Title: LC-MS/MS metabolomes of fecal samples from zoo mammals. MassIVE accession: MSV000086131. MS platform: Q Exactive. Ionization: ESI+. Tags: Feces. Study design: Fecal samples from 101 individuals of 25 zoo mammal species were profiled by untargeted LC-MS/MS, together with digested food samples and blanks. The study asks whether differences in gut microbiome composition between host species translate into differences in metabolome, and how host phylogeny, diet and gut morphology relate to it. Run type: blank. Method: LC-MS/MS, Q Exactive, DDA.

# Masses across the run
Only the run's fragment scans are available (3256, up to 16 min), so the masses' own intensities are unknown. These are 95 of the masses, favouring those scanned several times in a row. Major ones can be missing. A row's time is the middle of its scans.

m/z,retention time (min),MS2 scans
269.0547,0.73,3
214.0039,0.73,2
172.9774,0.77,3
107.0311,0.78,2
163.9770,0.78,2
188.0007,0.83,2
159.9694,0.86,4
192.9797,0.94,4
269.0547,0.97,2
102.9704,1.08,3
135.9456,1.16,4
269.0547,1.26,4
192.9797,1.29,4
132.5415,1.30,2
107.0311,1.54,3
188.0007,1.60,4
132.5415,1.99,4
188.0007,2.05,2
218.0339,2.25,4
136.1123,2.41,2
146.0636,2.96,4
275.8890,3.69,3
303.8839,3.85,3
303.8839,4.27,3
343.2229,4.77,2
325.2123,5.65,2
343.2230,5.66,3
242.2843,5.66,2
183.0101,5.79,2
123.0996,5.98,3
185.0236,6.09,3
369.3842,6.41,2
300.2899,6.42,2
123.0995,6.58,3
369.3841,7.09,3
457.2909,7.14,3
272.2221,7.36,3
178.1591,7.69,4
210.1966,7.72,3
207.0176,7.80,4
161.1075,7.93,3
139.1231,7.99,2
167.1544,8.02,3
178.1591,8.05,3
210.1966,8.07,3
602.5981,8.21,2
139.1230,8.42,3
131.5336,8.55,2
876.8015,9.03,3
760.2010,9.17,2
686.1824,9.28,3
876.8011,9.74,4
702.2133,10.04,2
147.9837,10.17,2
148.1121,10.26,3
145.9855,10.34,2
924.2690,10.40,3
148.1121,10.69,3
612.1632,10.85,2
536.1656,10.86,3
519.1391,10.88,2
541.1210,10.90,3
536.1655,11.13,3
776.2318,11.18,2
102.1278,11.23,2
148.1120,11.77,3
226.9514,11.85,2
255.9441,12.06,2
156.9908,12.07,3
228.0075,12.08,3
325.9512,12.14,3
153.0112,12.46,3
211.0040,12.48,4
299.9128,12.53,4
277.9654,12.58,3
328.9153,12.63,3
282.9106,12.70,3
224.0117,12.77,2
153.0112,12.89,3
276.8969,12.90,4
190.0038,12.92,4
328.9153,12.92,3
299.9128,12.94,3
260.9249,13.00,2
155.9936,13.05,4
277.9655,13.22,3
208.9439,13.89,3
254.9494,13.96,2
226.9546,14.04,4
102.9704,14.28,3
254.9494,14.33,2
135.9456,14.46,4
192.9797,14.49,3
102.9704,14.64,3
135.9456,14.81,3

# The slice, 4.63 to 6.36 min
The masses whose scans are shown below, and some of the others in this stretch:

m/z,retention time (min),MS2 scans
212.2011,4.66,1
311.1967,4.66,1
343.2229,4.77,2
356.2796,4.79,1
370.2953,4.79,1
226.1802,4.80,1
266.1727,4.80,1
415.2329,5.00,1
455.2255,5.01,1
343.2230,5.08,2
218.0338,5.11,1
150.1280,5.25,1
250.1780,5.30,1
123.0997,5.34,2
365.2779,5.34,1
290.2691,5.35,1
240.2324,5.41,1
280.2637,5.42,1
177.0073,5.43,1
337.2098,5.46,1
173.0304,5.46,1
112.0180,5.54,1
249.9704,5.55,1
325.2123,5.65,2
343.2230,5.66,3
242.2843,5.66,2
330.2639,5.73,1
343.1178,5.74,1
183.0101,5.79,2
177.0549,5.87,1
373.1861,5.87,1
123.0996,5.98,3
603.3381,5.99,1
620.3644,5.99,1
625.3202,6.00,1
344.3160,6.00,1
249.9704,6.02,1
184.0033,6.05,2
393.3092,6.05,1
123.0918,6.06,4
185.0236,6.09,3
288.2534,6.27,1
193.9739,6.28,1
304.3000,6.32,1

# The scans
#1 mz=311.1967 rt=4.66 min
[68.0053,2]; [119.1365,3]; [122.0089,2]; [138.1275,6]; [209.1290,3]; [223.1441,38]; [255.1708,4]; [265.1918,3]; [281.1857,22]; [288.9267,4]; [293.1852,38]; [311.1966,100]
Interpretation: Composition C16H27N2O4+; not identified further. Estimated probability 0.99.
Assigned peaks:
  311.1966 C16H27N2O4+ precursor
  293.1852 C16H25N2O3+ (loss of H2O)
  281.1857 C15H25N2O3+ (loss of CH2O)
  265.1918 C15H25N2O2+ (loss of CH2O2)
  255.1708 C13H23N2O3+ (loss of C3H4O)
  223.1441 C12H19N2O2+ (loss of C4H8O2)
  209.1290 C11H17N2O2+
  138.1275 C9H16N+

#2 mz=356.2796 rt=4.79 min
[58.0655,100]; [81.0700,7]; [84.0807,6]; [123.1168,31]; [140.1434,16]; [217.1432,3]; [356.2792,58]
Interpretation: Composition C20H38NO4+; not identified further. Estimated probability 1.00. Class: Fatty Acyls.
Assigned peaks:
  356.2792 C20H38NO4+ precursor
  140.1434 C9H18N+
  123.1168 C9H15+
  84.0807 C5H10N+
  81.0700 C6H9+
  58.0655 C3H8N+

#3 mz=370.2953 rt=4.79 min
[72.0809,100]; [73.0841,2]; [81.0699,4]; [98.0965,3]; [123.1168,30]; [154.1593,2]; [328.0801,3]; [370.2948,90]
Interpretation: [M+H]+ of Methyl 1,2,2,6,6-pentamethyl-4-piperidinyl sebacate (C21H39NO4); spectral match. COC(=O)CCCCCCCCC(=O)OC1CC(C)(C)N(C)C(C)(C)C1.
Assigned peaks:
  370.2948 C21H40NO4+ precursor
  154.1593 C10H20N+
  123.1168 C9H15+
  98.0965 C6H12N+
  81.0699 C6H9+
  72.0809 C4H10N+

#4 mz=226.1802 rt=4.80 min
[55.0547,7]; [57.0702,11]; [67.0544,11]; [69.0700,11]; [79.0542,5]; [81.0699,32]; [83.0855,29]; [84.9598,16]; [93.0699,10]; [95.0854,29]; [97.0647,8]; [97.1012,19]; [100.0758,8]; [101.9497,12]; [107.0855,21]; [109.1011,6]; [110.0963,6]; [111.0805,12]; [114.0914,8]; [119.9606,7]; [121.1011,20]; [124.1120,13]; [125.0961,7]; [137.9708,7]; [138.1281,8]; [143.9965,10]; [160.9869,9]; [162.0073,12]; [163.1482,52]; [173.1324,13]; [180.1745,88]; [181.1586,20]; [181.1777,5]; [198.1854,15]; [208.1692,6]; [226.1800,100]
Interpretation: Composition C13H24NO2+; not identified further. Estimated probability 1.00.
Chance of each structure:
  13-amino-13-oxotridecanoic acid, NC(=O)CCCCCCCCCCCC(=O)O as [M+H-H2O]+ (in silico), p=9%
  azacyclotetradecane-2,14-dione, O=C1CCCCCCCCCCCC(=O)N1 as [M+H]+, p=3%
  12-(methylamino)-12-oxododecanoic acid, CNC(=O)CCCCCCCCCCC(=O)O as [M+H-H2O]+, p=3%
  not listed, p=85%
Assigned peaks:
  226.1800 C13H24NO2+ precursor
  208.1692 C13H22NO+ (loss of H2O)
  198.1854 C12H24NO+ (loss of CO)
  181.1586 C12H21O+ (loss of CH3NO)
  180.1745 C12H22N+ (loss of CH2O2)
  173.1324 C13H17+ (loss of 2 H2O + NH3)
  163.1482 C12H19+ (loss of CH5NO2)
  138.1281 C9H16N+ (loss of C4H8O2)
  125.0961 C8H13O+
  124.1120 C8H14N+
  121.1011 C9H13+
  114.0914 C6H12NO+
  111.0805 C7H11O+
  110.0963 C7H12N+
  109.1011 C8H13+
  107.0855 C8H11+
  100.0758 C5H10NO+
  97.1012 C7H13+
  97.0647 C6H9O+
  95.0854 C7H11+
  93.0699 C7H9+
  83.0855 C6H11+
  81.0699 C6H9+
  79.0542 C6H7+
  69.0700 C5H9+
  67.0544 C5H7+
  57.0702 C4H9+
  55.0547 C4H7+

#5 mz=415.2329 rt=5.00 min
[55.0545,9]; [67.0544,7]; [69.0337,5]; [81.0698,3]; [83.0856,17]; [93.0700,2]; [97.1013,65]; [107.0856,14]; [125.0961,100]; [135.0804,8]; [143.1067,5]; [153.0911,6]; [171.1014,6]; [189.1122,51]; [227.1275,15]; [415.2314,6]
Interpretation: Composition C21H35O8+; not identified further. Estimated probability 0.94.
Assigned peaks:
  415.2314 C21H35O8+ precursor
  227.1275 C12H19O4+
  189.1122 C9H17O4+
  171.1014 C9H15O3+
  153.0911 C9H13O2+
  143.1067 C8H15O2+
  135.0804 C9H11O+
  125.0961 C8H13O+
  107.0856 C8H11+
  97.1013 C7H13+
  83.0856 C6H11+
  69.0337 C4H5O+
  67.0544 C5H7+
  55.0545 C4H7+

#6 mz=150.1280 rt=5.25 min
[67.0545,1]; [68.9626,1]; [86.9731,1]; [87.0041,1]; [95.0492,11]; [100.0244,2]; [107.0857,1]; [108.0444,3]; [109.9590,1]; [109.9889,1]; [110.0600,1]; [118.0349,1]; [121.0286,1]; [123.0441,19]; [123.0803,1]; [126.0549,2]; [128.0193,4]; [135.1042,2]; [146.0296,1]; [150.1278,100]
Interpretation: No annotation.

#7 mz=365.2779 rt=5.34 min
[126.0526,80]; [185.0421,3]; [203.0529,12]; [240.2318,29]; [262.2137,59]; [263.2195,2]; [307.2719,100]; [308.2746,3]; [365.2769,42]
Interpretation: [M+Na]+ of C19H38N2O3: Lauramidopropyl betaine, CCCCCCCCCCCC(=O)NCCC[N+](C)(C)CC(=O)[O-], or an isomer much like it. Estimated probability 0.94.
Assigned peaks:
  365.2769 C19H38N2NaO3+ precursor
  307.2719 C17H36N2NaO+ (loss of C2H2O2)
  262.2137 C15H29NNaO+
  240.2318 C15H30NO+
  126.0526 C4H9NNaO2+

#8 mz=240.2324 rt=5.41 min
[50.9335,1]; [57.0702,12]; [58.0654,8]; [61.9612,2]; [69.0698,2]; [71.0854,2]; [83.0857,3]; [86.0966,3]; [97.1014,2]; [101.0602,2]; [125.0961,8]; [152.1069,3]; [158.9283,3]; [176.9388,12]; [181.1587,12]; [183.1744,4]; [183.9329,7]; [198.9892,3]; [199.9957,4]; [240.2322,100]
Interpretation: Composition C15H30NO+; not identified further. Estimated probability 0.96.
Assigned peaks:
  240.2322 C15H30NO+ precursor
  183.1744 C12H23O+ (loss of C3H7N)
  181.1587 C12H21O+ (loss of C3H9N)
  125.0961 C8H13O+
  97.1014 C7H13+
  86.0966 C5H12N+
  83.0857 C6H11+
  71.0854 C5H11+
  69.0698 C5H9+
  58.0654 C3H8N+
  57.0702 C4H9+

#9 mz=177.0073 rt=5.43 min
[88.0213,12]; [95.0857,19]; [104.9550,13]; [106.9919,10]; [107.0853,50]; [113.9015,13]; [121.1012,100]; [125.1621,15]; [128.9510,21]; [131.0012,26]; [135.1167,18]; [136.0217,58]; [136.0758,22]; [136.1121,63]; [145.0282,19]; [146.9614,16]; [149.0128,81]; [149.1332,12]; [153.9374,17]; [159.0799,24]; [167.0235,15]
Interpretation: Reads as iron adduct ion (FeC2H9N4O2+). This scan alone may not settle the call. Estimated probability 0.82.

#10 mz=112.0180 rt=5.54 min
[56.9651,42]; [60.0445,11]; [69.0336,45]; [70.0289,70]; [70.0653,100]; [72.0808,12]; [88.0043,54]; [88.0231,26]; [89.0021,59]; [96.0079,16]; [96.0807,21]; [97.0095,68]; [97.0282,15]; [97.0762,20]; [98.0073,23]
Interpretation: No confident match or formula.

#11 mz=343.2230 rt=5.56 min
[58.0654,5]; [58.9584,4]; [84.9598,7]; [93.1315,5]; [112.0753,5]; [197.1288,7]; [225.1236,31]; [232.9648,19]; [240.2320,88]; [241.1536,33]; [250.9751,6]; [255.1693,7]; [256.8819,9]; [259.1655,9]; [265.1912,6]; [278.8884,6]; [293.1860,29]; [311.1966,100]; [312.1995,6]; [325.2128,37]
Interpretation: C17H31N2O5+; most likely C17H30N2O5 as [M+H]+. No structure assigned. Estimated probability 0.89.
Assigned peaks:
  325.2128 C17H29N2O4+ (loss of H2O)
  311.1966 C16H27N2O4+ (loss of CH4O)
  293.1860 C16H25N2O3+
  265.1912 C15H25N2O2+ (loss of C2H6O3)
  259.1655 C12H23N2O4+ (loss of C5H8O)
  255.1693 C13H23N2O3+ (loss of C4H8O2)
  241.1536 C12H21N2O3+
  240.2320 C15H30NO+
  225.1236 C11H17N2O3+
  197.1288 C10H17N2O2+
  112.0753 C6H10NO+
  58.0654 C3H8N+

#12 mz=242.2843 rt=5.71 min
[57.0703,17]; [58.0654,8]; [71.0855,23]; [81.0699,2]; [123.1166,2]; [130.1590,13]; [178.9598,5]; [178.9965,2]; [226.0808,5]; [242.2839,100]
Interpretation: Composition C16H36N+; not identified further. Estimated probability 1.00.
Assigned peaks:
  242.2839 C16H36N+ precursor
  130.1590 C8H20N+
  71.0855 C5H11+
  58.0654 C3H8N+
  57.0703 C4H9+

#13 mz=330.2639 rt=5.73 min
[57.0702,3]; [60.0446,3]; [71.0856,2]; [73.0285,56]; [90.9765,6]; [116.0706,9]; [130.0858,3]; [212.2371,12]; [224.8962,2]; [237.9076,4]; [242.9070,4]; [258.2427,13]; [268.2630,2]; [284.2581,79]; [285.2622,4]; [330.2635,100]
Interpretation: Composition C18H36NO4+; not identified further. Estimated probability 0.96.
Assigned peaks:
  330.2635 C18H36NO4+ precursor
  284.2581 C17H34NO2+ (loss of CH2O2)
  258.2427 C15H32NO2+ (loss of C3H4O2)
  212.2371 C14H30N+
  130.0858 C6H12NO2+
  116.0706 C5H10NO2+
  73.0285 C3H5O2+

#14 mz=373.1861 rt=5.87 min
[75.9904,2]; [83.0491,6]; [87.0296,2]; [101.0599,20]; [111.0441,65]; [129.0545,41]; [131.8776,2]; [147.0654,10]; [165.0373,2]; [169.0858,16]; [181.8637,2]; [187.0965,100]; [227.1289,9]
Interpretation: Composition C18H29O8+; not identified further. Estimated probability 0.96.
Assigned peaks:
  187.0965 C9H15O4+
  169.0858 C9H13O3+
  147.0654 C6H11O4+
  129.0545 C6H9O3+
  111.0441 C6H7O2+
  101.0599 C5H9O2+
  83.0491 C5H7O+

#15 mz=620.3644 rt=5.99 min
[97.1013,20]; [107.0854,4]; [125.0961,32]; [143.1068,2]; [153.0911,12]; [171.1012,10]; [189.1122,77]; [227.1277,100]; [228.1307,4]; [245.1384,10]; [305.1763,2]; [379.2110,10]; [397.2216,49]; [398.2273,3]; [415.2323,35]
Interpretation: Best ion formula, uncertain: C30H54NO12+.
Assigned peaks:
  415.2323 C21H35O8+
  397.2216 C21H33O7+
  245.1384 C12H21O5+
  227.1277 C12H19O4+
  189.1122 C9H17O4+
  171.1012 C9H15O3+
  153.0911 C9H13O2+
  125.0961 C8H13O+
  97.1013 C7H13+

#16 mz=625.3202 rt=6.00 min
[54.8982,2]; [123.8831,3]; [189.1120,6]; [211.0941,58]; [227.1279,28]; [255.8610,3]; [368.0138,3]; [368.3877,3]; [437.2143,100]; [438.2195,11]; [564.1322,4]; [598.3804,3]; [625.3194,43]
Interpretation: Best ion formula, uncertain: C30H50NaO12+.
Assigned peaks:
  625.3194 C30H50NaO12+ precursor
  437.2143 C21H34NaO8+
  227.1279 C12H19O4+
  211.0941 C9H16NaO4+
  189.1120 C9H17O4+

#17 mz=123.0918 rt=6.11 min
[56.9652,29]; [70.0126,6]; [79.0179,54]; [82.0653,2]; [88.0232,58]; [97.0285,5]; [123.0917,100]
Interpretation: Best ion formula, uncertain: C7H11N2+. The call may need more than this one scan.

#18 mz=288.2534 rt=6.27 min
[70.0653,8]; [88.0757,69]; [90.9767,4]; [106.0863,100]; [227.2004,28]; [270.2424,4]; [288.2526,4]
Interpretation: Neutral formula C16H33NO3 ([M+H]+); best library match Lauryl diethanolamide, SMILES CCCCCCCCCCCC(=O)N(CCO)CCO. Branching and double-bond position are not determined by this spectrum.
Assigned peaks:
  288.2526 C16H34NO3+ precursor
  270.2424 C16H32NO2+ (loss of H2O)
  227.2004 C14H27O2+ (loss of C2H7NO)
  106.0863 C4H12NO2+
  88.0757 C4H10NO+
  70.0653 C4H8N+

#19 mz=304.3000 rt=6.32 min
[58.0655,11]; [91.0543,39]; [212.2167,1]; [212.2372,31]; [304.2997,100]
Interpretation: [M]+ of C21H38N: Benzododecinium, CCCCCCCCCCCC[N+](C)(C)Cc1ccccc1, or an isomer much like it. Estimated probability 0.96.
Chance of each structure for C21H38N [M]+:
  Benzododecinium, CCCCCCCCCCCC[N+](C)(C)Cc1ccccc1, p=48%
  not listed, p=52%
Assigned peaks:
  304.2997 C21H38N+ precursor
  212.2372 C14H30N+ (loss of C7H8)
  91.0543 C7H7+
  58.0655 C3H8N+

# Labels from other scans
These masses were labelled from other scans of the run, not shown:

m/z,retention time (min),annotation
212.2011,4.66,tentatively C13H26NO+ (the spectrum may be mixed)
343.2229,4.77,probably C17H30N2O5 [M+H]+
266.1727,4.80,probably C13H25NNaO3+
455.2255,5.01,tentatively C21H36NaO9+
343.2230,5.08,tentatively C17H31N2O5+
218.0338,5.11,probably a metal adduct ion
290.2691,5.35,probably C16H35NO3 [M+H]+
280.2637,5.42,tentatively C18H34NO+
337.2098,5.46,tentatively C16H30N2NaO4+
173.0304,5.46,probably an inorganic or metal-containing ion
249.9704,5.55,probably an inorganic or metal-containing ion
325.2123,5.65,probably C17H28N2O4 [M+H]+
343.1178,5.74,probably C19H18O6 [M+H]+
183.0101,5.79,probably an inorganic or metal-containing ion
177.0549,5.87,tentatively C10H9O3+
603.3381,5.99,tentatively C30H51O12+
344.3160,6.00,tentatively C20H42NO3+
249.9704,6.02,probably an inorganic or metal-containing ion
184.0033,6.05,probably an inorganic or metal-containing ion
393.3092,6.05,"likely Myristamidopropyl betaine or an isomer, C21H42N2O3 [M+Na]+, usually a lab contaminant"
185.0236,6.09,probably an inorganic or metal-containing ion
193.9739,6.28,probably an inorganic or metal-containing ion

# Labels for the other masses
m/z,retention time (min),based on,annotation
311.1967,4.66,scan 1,C16H27N2O4+
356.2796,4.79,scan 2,C20H38NO4+
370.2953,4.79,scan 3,"putatively Methyl 1,2,2,6,6-pentamethyl-4-piperidinyl sebacate, C21H39NO4 [M+H]+, usually a lab contaminant"
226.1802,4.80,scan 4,C13H24NO2+
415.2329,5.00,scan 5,C21H35O8+
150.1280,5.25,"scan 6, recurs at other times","unknown (perhaps background, or a peak's tail)"
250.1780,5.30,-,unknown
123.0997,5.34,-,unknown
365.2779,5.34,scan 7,"Lauramidopropyl betaine or an isomer, C19H38N2O3 [M+Na]+, usually a lab contaminant"
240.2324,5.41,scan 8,C15H30NO+
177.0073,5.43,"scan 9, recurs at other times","probably an iron adduct ion (perhaps background, or a peak's tail)"
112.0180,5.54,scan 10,unknown
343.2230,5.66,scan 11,probably C17H30N2O5 [M+H]+
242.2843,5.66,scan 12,C16H36N+
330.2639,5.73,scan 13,C18H36NO4+
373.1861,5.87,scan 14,C18H29O8+
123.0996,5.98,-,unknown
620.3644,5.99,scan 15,tentatively C30H54NO12+
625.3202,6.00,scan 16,tentatively C30H50NaO12+
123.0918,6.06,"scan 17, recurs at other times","tentatively C7H11N2+ (perhaps background, or a peak's tail)"
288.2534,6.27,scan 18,"putatively Lauryl diethanolamide or an isomer, C16H33NO3 [M+H]+, usually a lab contaminant"
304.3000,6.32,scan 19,"Benzododecinium or an isomer, C21H38N [M]+, usually a lab contaminant"